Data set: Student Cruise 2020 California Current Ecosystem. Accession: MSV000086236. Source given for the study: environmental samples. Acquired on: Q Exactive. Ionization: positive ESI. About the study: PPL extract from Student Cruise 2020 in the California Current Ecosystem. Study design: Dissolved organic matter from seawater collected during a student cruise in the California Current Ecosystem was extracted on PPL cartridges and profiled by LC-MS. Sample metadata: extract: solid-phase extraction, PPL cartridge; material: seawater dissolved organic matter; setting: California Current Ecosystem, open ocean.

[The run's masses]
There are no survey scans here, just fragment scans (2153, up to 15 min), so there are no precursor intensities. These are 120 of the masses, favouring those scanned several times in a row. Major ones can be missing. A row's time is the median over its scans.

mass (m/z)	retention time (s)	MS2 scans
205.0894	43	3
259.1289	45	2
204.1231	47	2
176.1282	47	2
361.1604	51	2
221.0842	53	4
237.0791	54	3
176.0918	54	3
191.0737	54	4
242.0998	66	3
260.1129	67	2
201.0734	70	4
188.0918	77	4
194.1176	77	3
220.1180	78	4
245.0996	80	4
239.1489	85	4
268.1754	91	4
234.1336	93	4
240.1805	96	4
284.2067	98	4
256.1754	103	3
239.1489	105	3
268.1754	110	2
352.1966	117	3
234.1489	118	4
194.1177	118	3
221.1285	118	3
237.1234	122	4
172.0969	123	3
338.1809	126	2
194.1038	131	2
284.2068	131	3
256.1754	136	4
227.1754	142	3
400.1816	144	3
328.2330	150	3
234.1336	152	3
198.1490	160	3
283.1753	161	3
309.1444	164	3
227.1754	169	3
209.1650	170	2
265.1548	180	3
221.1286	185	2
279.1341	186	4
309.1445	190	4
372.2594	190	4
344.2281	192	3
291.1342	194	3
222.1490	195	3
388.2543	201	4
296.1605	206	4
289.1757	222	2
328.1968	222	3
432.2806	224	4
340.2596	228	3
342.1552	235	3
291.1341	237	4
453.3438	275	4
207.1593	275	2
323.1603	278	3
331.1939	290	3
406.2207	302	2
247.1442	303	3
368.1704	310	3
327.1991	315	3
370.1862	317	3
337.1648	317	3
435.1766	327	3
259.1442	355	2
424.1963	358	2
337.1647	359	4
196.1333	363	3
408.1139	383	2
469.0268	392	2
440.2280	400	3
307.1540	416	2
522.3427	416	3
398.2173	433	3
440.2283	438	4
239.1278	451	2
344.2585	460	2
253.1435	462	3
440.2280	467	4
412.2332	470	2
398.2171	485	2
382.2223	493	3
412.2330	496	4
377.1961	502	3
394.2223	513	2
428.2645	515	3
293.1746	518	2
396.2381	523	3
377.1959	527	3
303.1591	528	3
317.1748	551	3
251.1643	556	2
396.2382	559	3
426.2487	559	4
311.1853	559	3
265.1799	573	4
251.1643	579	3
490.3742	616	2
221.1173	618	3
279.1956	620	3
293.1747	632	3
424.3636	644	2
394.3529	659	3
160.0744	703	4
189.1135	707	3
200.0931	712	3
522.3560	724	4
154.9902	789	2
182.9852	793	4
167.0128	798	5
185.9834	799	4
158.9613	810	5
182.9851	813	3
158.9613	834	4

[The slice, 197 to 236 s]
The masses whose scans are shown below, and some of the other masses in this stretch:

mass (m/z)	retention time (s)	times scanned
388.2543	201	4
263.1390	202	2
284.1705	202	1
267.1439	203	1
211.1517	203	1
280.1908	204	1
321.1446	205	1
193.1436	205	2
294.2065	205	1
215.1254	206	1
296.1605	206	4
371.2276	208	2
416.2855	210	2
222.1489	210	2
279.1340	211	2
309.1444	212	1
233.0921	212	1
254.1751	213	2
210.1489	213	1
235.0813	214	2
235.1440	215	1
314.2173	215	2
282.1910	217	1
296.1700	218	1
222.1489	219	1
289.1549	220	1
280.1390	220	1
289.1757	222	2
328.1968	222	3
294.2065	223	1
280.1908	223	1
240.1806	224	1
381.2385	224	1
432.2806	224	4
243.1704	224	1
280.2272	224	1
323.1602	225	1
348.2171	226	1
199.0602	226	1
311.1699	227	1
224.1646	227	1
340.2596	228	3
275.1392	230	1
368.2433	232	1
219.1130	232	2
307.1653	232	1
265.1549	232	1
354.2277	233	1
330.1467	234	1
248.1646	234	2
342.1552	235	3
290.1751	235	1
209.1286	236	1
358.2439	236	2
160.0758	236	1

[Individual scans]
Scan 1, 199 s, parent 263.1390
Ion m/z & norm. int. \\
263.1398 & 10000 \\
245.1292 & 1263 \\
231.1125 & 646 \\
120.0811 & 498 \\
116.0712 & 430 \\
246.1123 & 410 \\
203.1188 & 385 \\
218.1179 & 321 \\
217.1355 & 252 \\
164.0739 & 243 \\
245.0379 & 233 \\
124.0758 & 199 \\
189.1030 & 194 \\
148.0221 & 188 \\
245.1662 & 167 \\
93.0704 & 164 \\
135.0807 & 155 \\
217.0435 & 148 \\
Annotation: C14H19N2O3+; most likely C14H18N2O3 as [M+H]+. No structure assigned. (p = 0.78).
Annotated peaks: 93.0704 = C7H9+ | 116.0712 = C5H10NO2+ | 120.0811 = C8H10N+ | 124.0758 = C7H10NO+ | 135.0807 = C9H11O+ | 189.1030 = C11H13N2O+ loss of C3H6O2 | 203.1188 = C12H15N2O+ loss of C2H4O2 | 218.1179 = C13H16NO2+ loss of CH3NO | 245.1292 = C14H17N2O2+ loss of H2O | 263.1398 = C14H19N2O3+ (precursor)

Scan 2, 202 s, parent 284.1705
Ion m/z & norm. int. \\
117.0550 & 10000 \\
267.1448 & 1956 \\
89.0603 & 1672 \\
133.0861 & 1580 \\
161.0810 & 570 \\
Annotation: [M+NH4]+ of C11H22O7; best candidate, uncertain: COC(=O)COCCOCCOCCOCCO. (p = 0.69). Class: Carboxylic acids and derivatives.
Annotated peaks: 89.0603 = C4H9O2+ | 117.0550 = C5H9O3+ | 267.1448 = C11H23O7+ loss of NH3
Possible structures for C11H22O7 [M+NH4]+ (probability): COC(=O)COCCOCCOCCOCCO (0.69) | other (0.31)

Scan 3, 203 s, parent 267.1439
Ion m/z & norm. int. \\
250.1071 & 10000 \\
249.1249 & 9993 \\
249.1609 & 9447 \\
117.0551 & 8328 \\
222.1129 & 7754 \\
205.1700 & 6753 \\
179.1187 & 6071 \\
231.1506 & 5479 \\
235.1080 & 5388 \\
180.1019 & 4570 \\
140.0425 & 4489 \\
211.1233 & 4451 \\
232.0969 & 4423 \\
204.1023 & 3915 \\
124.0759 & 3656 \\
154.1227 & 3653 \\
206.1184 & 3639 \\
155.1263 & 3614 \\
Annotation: Appears at about the same time as scan 2, and together they fit one molecule, C11H22O7, as [M+NH4]+ there and [M+H]+ here. Without that clue: Fragments with one fitting formula: 124.0759 C7H10NO+, 117.0551 C5H9O3+.

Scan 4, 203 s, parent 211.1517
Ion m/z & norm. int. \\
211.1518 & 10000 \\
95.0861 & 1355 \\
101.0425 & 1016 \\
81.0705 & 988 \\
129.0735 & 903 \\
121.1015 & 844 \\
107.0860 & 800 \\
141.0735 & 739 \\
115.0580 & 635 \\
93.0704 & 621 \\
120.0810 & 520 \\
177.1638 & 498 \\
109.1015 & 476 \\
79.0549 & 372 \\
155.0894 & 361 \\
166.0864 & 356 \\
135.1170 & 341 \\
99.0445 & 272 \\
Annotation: Mass differences fit H2S to 177.1638, C4H8 to 155.0894. Fragments with one fitting formula: 135.1170 C10H15+, 109.1015 C8H13+, 107.0860 C8H11+, 95.0861 C7H11+, 93.0704 C7H9+, 81.0705 C6H9+, 79.0549 C6H7+.

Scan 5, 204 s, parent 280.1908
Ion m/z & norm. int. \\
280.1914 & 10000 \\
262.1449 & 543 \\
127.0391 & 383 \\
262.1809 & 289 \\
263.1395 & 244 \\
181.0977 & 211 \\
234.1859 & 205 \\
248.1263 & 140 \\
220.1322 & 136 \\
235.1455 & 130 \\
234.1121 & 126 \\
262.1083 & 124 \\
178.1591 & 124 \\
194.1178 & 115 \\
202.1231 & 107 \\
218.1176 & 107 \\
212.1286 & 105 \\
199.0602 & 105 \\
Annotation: Tentative composition C16H26NO3+. (p = 0.87).
Annotated peaks: 127.0391 = C6H7O3+ | 178.1591 = C12H20N+ | 194.1178 = C11H16NO2+ loss of C5H10O | 202.1231 = C13H16NO+ | 212.1286 = C11H18NO3+ loss of C5H8 | 218.1176 = C13H16NO2+ | 234.1859 = C15H24NO+ loss of CH2O2 | 262.1809 = C16H24NO2+ loss of H2O | 280.1914 = C16H26NO3+ (precursor)

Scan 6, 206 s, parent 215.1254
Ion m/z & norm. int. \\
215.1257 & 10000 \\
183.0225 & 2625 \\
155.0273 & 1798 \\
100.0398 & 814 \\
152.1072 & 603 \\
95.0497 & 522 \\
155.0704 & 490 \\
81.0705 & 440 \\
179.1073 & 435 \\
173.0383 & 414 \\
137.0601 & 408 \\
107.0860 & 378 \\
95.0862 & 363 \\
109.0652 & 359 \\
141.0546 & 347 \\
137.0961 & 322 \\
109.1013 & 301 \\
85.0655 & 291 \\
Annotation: Composition C9H20NaO4+; not identified further. Another ion of the same compound would help confirm this.

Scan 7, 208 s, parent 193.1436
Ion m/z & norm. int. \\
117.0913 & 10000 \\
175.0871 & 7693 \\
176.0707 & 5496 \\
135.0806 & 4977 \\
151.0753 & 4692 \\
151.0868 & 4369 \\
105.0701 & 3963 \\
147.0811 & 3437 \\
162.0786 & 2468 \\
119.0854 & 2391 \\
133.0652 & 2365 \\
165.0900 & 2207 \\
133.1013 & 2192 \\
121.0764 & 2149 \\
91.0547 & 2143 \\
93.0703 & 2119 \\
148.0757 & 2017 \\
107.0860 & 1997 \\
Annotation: Composition C9H21O4+; not identified further. A better scan would help confirm this.

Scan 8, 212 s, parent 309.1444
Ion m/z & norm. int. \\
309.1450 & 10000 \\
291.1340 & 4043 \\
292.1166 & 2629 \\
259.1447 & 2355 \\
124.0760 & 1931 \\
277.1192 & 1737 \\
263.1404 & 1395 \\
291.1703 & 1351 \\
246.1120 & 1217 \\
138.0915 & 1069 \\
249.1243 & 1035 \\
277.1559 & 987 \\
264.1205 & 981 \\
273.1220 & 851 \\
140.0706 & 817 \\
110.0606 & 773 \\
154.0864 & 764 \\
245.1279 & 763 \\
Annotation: Composition C15H21N2O5+; not identified further. (p = 0.99).
Annotated peaks: 110.0606 = C6H8NO+ | 124.0760 = C7H10NO+ | 138.0915 = C8H12NO+ | 140.0706 = C7H10NO2+ | 154.0864 = C8H12NO2+ | 249.1243 = C13H17N2O3+ loss of C2H4O2 | 263.1404 = C14H19N2O3+ loss of CH2O2 | 277.1192 = C14H17N2O4+ loss of CH4O | 309.1450 = C15H21N2O5+ (precursor)

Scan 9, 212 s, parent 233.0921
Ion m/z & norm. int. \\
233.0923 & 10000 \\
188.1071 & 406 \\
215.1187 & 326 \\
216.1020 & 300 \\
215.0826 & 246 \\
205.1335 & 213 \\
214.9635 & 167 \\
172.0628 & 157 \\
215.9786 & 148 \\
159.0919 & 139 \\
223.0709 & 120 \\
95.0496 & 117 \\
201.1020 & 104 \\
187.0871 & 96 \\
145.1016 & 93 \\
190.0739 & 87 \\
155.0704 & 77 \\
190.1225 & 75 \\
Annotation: C12H13N2O3+; most likely C12H12N2O3 as [M+H]+. No structure assigned. (p = 0.76).
Annotated peaks: 95.0496 = C6H7O+ | 155.0704 = C8H11O3+ loss of C4H2N2 | 159.0919 = C10H11N2+ loss of C2H2O3 | 172.0628 = C10H8N2O+• | 187.0871 = C11H11N2O+ loss of CH2O2 | 190.0739 = C10H10N2O2+• | 215.0826 = C12H11N2O2+ loss of H2O | 233.0923 = C12H13N2O3+ (precursor)
Possible structures for C12H12N2O3 [M+H]+ (probability): nalidixic acid, CCn1cc(C(=O)O)c(=O)c2ccc(C)nc21 (0.16) | other (0.84)

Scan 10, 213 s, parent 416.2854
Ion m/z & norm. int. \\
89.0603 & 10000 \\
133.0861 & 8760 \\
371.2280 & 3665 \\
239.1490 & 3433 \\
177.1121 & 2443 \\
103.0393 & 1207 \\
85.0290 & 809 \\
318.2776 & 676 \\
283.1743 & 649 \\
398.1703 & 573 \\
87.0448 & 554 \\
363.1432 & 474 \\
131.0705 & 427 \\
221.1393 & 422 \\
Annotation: C18H42NO9+; most likely C18H38O9 as [M+NH4]+. No structure assigned. (p = 0.89). Class: Organooxygen compounds.
Annotated peaks: 85.0290 = C4H5O2+ | 87.0448 = C4H7O2+ | 89.0603 = C4H9O2+ | 103.0393 = C4H7O3+ | 131.0705 = C6H11O3+ | 177.1121 = C8H17O4+ | 221.1393 = C10H21O5+ | 239.1490 = C10H23O6+ | 371.2280 = C16H35O9+ loss of C2H7N

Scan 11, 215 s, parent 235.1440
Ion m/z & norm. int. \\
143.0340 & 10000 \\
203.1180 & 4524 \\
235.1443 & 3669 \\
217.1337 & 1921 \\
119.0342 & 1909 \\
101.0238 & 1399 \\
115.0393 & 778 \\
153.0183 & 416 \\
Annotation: Tentative composition C13H19N2O2+. Much of the strong signal is not assigned to this ion.

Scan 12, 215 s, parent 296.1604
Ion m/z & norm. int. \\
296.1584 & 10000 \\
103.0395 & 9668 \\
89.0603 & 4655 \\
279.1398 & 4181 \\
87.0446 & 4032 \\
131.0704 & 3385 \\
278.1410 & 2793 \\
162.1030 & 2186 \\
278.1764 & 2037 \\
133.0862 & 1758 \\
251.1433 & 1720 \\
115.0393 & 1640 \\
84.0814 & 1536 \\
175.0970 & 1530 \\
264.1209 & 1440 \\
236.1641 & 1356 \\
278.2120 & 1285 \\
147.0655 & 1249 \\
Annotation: C14H22N3O4+; most likely C14H21N3O4 as [M+H]+. No structure assigned. A better scan would help confirm this. (p = 0.74).
Annotated peaks: 84.0814 = C5H10N+ | 87.0446 = C4H7O2+ | 103.0395 = C4H7O3+ | 115.0393 = C5H7O3+ | 131.0704 = C6H11O3+ | 147.0655 = C6H11O4+ | 162.1030 = C9H12N3+ | 175.0970 = C8H15O4+ | 296.1584 = C14H22N3O4+ (precursor)
Possible structures for C14H21N3O4 [M+H]+ (probability): Cc1cc2nc(N)n(CC(O)C(O)C(O)CO)c2cc1C (in silico) (0.17) | other (0.83)

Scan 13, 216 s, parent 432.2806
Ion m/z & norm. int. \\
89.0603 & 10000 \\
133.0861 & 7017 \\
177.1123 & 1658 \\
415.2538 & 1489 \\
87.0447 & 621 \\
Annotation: [M+NH4]+ of C18H38O10, probably Nonaethylene glycol, OCCOCCOCCOCCOCCOCCOCCOCCOCCO. (p = 0.88). Class: Organooxygen compounds.
Annotated peaks: 87.0447 = C4H7O2+ | 89.0603 = C4H9O2+ | 177.1123 = C8H17O4+
Possible structures for C18H38O10 [M+NH4]+ (probability): Nonaethylene glycol, OCCOCCOCCOCCOCCOCCOCCOCCOCCO (0.88) | other (0.12)

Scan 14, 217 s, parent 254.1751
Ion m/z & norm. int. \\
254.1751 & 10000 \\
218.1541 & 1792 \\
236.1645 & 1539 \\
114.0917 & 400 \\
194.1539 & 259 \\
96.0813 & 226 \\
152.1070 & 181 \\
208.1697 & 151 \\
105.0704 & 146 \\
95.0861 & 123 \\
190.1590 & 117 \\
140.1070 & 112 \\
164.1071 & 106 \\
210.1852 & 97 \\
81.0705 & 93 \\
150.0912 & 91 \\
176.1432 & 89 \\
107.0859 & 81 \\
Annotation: C14H24NO3+; most likely C14H23NO3 as [M+H]+. No structure assigned. (p = 0.86).
Annotated peaks: 81.0705 = C6H9+ | 95.0861 = C7H11+ | 96.0813 = C6H10N+ | 105.0704 = C8H9+ | 107.0859 = C8H11+ | 114.0917 = C6H12NO+ | 140.1070 = C8H14NO+ | 150.0912 = C9H12NO+ | 152.1070 = C9H14NO+ | 164.1071 = C10H14NO+ loss of C4H10O2 | 176.1432 = C12H18N+ loss of C2H6O3 | 190.1590 = C13H20N+ loss of CH2O2 + H2O | 194.1539 = C12H20NO+ loss of C2H4O2 | 208.1697 = C13H22NO+ loss of CH2O2 | 210.1852 = C13H24NO+ loss of CO2 | 218.1541 = C14H20NO+ loss of 2 H2O | 236.1645 = C14H22NO2+ loss of H2O | 254.1751 = C14H24NO3+ (precursor)

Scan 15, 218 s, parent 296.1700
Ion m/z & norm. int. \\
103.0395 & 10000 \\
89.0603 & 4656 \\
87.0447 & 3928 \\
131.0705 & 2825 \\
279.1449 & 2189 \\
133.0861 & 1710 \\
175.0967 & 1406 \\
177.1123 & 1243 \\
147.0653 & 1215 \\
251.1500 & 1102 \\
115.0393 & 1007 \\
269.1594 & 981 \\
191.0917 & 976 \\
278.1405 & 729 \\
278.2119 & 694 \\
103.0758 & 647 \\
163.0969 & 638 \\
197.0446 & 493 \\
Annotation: [M+NH4]+ of C12H22O7; best candidate, uncertain: 1,4,7,10,13,16-hexaoxacyclooctadecan-2-one, O=C1COCCOCCOCCOCCOCCO1. (p = 0.64).
Annotated peaks: 87.0447 = C4H7O2+ | 89.0603 = C4H9O2+ | 103.0395 = C4H7O3+ | 103.0758 = C5H11O2+ | 115.0393 = C5H7O3+ | 131.0705 = C6H11O3+ | 147.0653 = C6H11O4+ | 163.0969 = C7H15O4+ | 175.0967 = C8H15O4+ | 177.1123 = C8H17O4+ | 191.0917 = C8H15O5+ | 251.1500 = C11H23O6+ loss of CH3NO | 279.1449 = C12H23O7+ loss of NH3
Possible structures for C12H22O7 [M+NH4]+ (probability): 1,4,7,10,13,16-hexaoxacyclooctadecan-2-one, O=C1COCCOCCOCCOCCOCCO1 (0.64) | other (0.36)

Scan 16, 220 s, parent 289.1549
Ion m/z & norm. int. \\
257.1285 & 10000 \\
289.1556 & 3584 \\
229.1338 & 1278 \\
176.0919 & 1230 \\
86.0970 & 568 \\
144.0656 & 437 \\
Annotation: [M+H]+ of C16H20N2O3; best candidate, uncertain: COC(=O)c1ccc(C)cc1C1=NC(C)(C(C)C)C(=O)N1. (p = 0.61).
Annotated peaks: 86.0970 = C5H12N+ | 144.0656 = C6H10NO3+ | 229.1338 = C14H17N2O+ loss of C2H4O2 | 257.1285 = C15H17N2O2+ loss of CH4O | 289.1556 = C16H21N2O3+ (precursor)
Possible structures for C16H20N2O3 [M+H]+ (probability): COC(=O)c1ccc(C)cc1C1=NC(C)(C(C)C)C(=O)N1 (0.61) | Imazamethabenz methyl (meta), COC(=O)c1cc(C)ccc1C1=NC(C)(C(C)C)C(=O)N1 (0.16) | Rollipyrrole, C=CC1=C(C)C(=O)NC1(C=C1NC(=O)C(CC)=C1C)OC (0.06) | CCC1=C(C)C(=O)NC1=Cc1[nH]c(C)c(C(=O)OC)c1C (0.04) | other (0.13)

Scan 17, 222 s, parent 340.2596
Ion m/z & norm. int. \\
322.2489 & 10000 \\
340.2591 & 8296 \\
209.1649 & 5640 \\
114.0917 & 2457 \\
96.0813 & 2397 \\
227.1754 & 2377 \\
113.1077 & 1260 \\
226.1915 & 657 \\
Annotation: Composition C18H34N3O3+; not identified further. (p = 0.99). Class: Lactams.
Annotated peaks: 96.0813 = C6H10N+ | 113.1077 = C6H13N2+ | 114.0917 = C6H12NO+ | 209.1649 = C12H21N2O+ | 226.1915 = C12H24N3O+ | 227.1754 = C12H23N2O2+ | 340.2591 = C18H34N3O3+ (precursor)

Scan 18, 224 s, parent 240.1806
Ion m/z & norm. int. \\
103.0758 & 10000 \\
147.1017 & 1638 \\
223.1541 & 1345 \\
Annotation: Best structure, with high confidence: Tetraglyme, COCCOCCOCCOCCOC (C10H22O5, [M+NH4]+). (p = 0.97). Class: Organooxygen compounds.
Annotated peaks: 103.0758 = C5H11O2+ | 147.1017 = C7H15O3+ | 223.1541 = C10H23O5+ loss of NH3
Possible structures for C10H22O5 [M+NH4]+ (probability): Tetraglyme, COCCOCCOCCOCCOC (0.97) | other (0.03)

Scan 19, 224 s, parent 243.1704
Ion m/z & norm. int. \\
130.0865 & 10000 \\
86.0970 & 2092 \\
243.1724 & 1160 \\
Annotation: C12H23N2O3+; most likely C12H22N2O3 as [M+H]+. No structure assigned. (p = 0.92). Class: Carboxylic acids and derivatives.
Annotated peaks: 86.0970 = C5H12N+ | 130.0865 = C6H12NO2+ | 243.1724 = C12H23N2O3+ (precursor)

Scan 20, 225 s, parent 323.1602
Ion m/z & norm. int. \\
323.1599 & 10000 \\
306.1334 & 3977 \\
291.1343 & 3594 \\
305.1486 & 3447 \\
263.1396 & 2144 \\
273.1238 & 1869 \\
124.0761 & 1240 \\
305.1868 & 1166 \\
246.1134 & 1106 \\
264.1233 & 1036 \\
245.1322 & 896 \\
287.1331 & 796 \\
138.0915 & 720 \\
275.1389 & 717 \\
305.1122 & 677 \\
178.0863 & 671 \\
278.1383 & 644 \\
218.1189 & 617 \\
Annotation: Composition C16H23N2O5+; not identified further. (p = 0.99).
Annotated peaks: 124.0761 = C7H10NO+ | 138.0915 = C8H12NO+ | 178.0863 = C10H12NO2+ | 218.1189 = C13H16NO2+ | 246.1134 = C14H16NO3+ loss of C2H7NO2 | 263.1396 = C14H19N2O3+ loss of C2H4O2 | 264.1233 = C14H18NO4+ loss of C2H5NO | 273.1238 = C15H17N2O3+ | 291.1343 = C15H19N2O4+ loss of CH4O | 323.1599 = C16H23N2O5+ (precursor)

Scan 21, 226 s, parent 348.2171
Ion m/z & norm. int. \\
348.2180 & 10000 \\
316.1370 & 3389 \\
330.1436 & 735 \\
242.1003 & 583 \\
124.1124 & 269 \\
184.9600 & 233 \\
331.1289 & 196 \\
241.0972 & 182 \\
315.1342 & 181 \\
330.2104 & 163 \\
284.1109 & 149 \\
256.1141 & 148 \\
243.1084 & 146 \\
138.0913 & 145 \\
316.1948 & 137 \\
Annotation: Composition C20H30NO4+; not identified further. A better scan would help confirm this.

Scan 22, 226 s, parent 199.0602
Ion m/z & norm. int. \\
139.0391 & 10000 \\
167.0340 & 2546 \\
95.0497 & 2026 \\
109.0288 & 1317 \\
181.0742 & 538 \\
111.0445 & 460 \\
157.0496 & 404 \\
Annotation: C9H11O5+; most likely C9H10O5 as [M+H]+. No structure assigned. (p = 0.86).
Annotated peaks: 95.0497 = C6H7O+ | 109.0288 = C6H5O2+ loss of C3H6O3 | 111.0445 = C6H7O2+ loss of C3H4O3 | 139.0391 = C7H7O3+ loss of C2H4O2 | 157.0496 = C7H9O4+ loss of C2H2O | 167.0340 = C8H7O4+ loss of CH4O

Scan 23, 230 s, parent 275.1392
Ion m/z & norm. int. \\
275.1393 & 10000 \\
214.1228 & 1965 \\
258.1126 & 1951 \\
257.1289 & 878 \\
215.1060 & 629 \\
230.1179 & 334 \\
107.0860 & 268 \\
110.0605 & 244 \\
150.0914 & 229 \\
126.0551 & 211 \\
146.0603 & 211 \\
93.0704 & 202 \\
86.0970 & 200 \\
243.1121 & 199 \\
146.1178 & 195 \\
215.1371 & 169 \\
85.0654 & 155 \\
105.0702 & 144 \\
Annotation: Composition C15H19N2O3+; not identified further. (p = 0.98).
Annotated peaks: 85.0654 = C5H9O+ | 86.0970 = C5H12N+ | 93.0704 = C7H9+ | 105.0702 = C8H9+ | 107.0860 = C8H11+ | 110.0605 = C6H8NO+ | 126.0551 = C6H8NO2+ | 146.0603 = C9H8NO+ | 150.0914 = C9H12NO+ | 214.1228 = C14H16NO+ loss of CH3NO2 | 230.1179 = C14H16NO2+ loss of CH3NO | 257.1289 = C15H17N2O2+ loss of H2O | 258.1126 = C15H16NO3+ loss of NH3 | 275.1393 = C15H19N2O3+ (precursor)

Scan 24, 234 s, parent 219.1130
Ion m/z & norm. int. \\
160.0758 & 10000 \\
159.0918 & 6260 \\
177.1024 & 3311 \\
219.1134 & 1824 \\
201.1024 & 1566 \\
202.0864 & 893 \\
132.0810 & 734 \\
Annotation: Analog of C5:0 Serotonin (CCCCC(=O)NCCc1c[nH]c2ccc(O)cc12); mass difference -42.0470, -C3H6. Ion C12H15N2O2+, neutral C12H14N2O2.
Annotated peaks: 132.0810 = C9H10N+ loss of C3H5NO2 | 159.0918 = C10H11N2+ loss of C2H4O2 | 160.0758 = C10H10NO+ loss of C2H5NO | 177.1024 = C10H13N2O+ loss of C2H2O | 201.1024 = C12H13N2O+ loss of H2O | 202.0864 = C12H12NO2+ loss of NH3 | 219.1134 = C12H15N2O2+ (precursor)

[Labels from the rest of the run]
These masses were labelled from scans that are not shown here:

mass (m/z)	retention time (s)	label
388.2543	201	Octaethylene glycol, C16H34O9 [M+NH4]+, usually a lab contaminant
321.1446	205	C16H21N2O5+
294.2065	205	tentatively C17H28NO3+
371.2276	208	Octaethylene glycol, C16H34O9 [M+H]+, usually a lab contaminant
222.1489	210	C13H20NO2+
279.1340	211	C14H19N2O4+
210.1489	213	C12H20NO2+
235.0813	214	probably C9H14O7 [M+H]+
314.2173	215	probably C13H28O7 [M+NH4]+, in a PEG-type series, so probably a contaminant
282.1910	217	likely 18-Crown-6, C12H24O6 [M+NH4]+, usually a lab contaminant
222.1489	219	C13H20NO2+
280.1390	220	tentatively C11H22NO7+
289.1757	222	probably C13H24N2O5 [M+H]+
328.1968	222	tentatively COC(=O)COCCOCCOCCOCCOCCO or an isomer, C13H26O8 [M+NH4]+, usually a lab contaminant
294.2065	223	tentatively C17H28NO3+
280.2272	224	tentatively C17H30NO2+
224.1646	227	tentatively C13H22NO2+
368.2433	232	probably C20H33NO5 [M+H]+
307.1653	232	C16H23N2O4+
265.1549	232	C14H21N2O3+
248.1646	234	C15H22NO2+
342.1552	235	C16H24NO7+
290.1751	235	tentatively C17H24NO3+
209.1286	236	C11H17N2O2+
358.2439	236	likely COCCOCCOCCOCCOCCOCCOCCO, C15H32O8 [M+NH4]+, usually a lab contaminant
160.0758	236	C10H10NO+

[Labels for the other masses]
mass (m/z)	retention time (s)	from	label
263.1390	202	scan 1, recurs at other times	probably C14H18N2O3 [M+H]+ (perhaps background, or a peak's tail)
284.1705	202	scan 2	tentatively COC(=O)COCCOCCOCCOCCO, C11H22O7 [M+NH4]+, usually a lab contaminant
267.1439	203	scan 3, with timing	probably [M+H]+ of the molecule that gives 284.1705 (tentatively COC(=O)COCCOCCOCCOCCO), usually a lab contaminant
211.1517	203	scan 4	no label
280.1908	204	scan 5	tentatively C16H26NO3+
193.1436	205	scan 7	probably C9H21O4+
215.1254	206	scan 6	probably C9H20NaO4+
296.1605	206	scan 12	probably C14H21N3O4 [M+H]+
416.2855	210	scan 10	probably C18H38O9 [M+NH4]+, in a PEG-type series, so probably a contaminant
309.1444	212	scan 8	C15H21N2O5+
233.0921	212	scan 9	probably C12H12N2O3 [M+H]+
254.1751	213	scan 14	probably C14H23NO3 [M+H]+
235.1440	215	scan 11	tentatively C13H19N2O2+ (the spectrum may be mixed)
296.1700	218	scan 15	tentatively 1,4,7,10,13,16-hexaoxacyclooctadecan-2-one, C12H22O7 [M+NH4]+, usually a lab contaminant
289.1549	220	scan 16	tentatively COC(=O)c1ccc(C)cc1C1=NC(C)(C(C)C)C(=O)N1, C16H20N2O3 [M+H]+
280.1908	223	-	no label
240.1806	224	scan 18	Tetraglyme, C10H22O5 [M+NH4]+, usually a lab contaminant
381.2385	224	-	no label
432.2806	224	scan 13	likely Nonaethylene glycol, C18H38O10 [M+NH4]+, usually a lab contaminant
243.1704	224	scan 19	probably C12H22N2O3 [M+H]+
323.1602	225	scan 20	C16H23N2O5+
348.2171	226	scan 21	probably C20H30NO4+
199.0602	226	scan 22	probably C9H10O5 [M+H]+
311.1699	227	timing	probably [M+H]+ of the molecule that gives 328.1968 (tentatively COC(=O)COCCOCCOCCOCCOCCO or an isomer), usually a lab contaminant
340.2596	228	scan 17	C18H34N3O3+
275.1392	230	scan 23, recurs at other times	C15H19N2O3+ (perhaps background, or a peak's tail)
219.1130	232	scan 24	C12H15N2O2+
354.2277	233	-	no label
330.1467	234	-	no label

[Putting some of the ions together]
- At 202 s, 2 masses probably come from one molecule, tentatively COC(=O)COCCOCCOCCOCCO (C11H22O7), usually a lab contaminant: 284.1705 [M+NH4]+ and 267.1439 [M+H]+.
- At 222 s, 2 masses probably come from one molecule, tentatively COC(=O)COCCOCCOCCOCCOCCO or an isomer (C13H26O8), usually a lab contaminant: 328.1968 [M+NH4]+ and 311.1699 [M+H]+.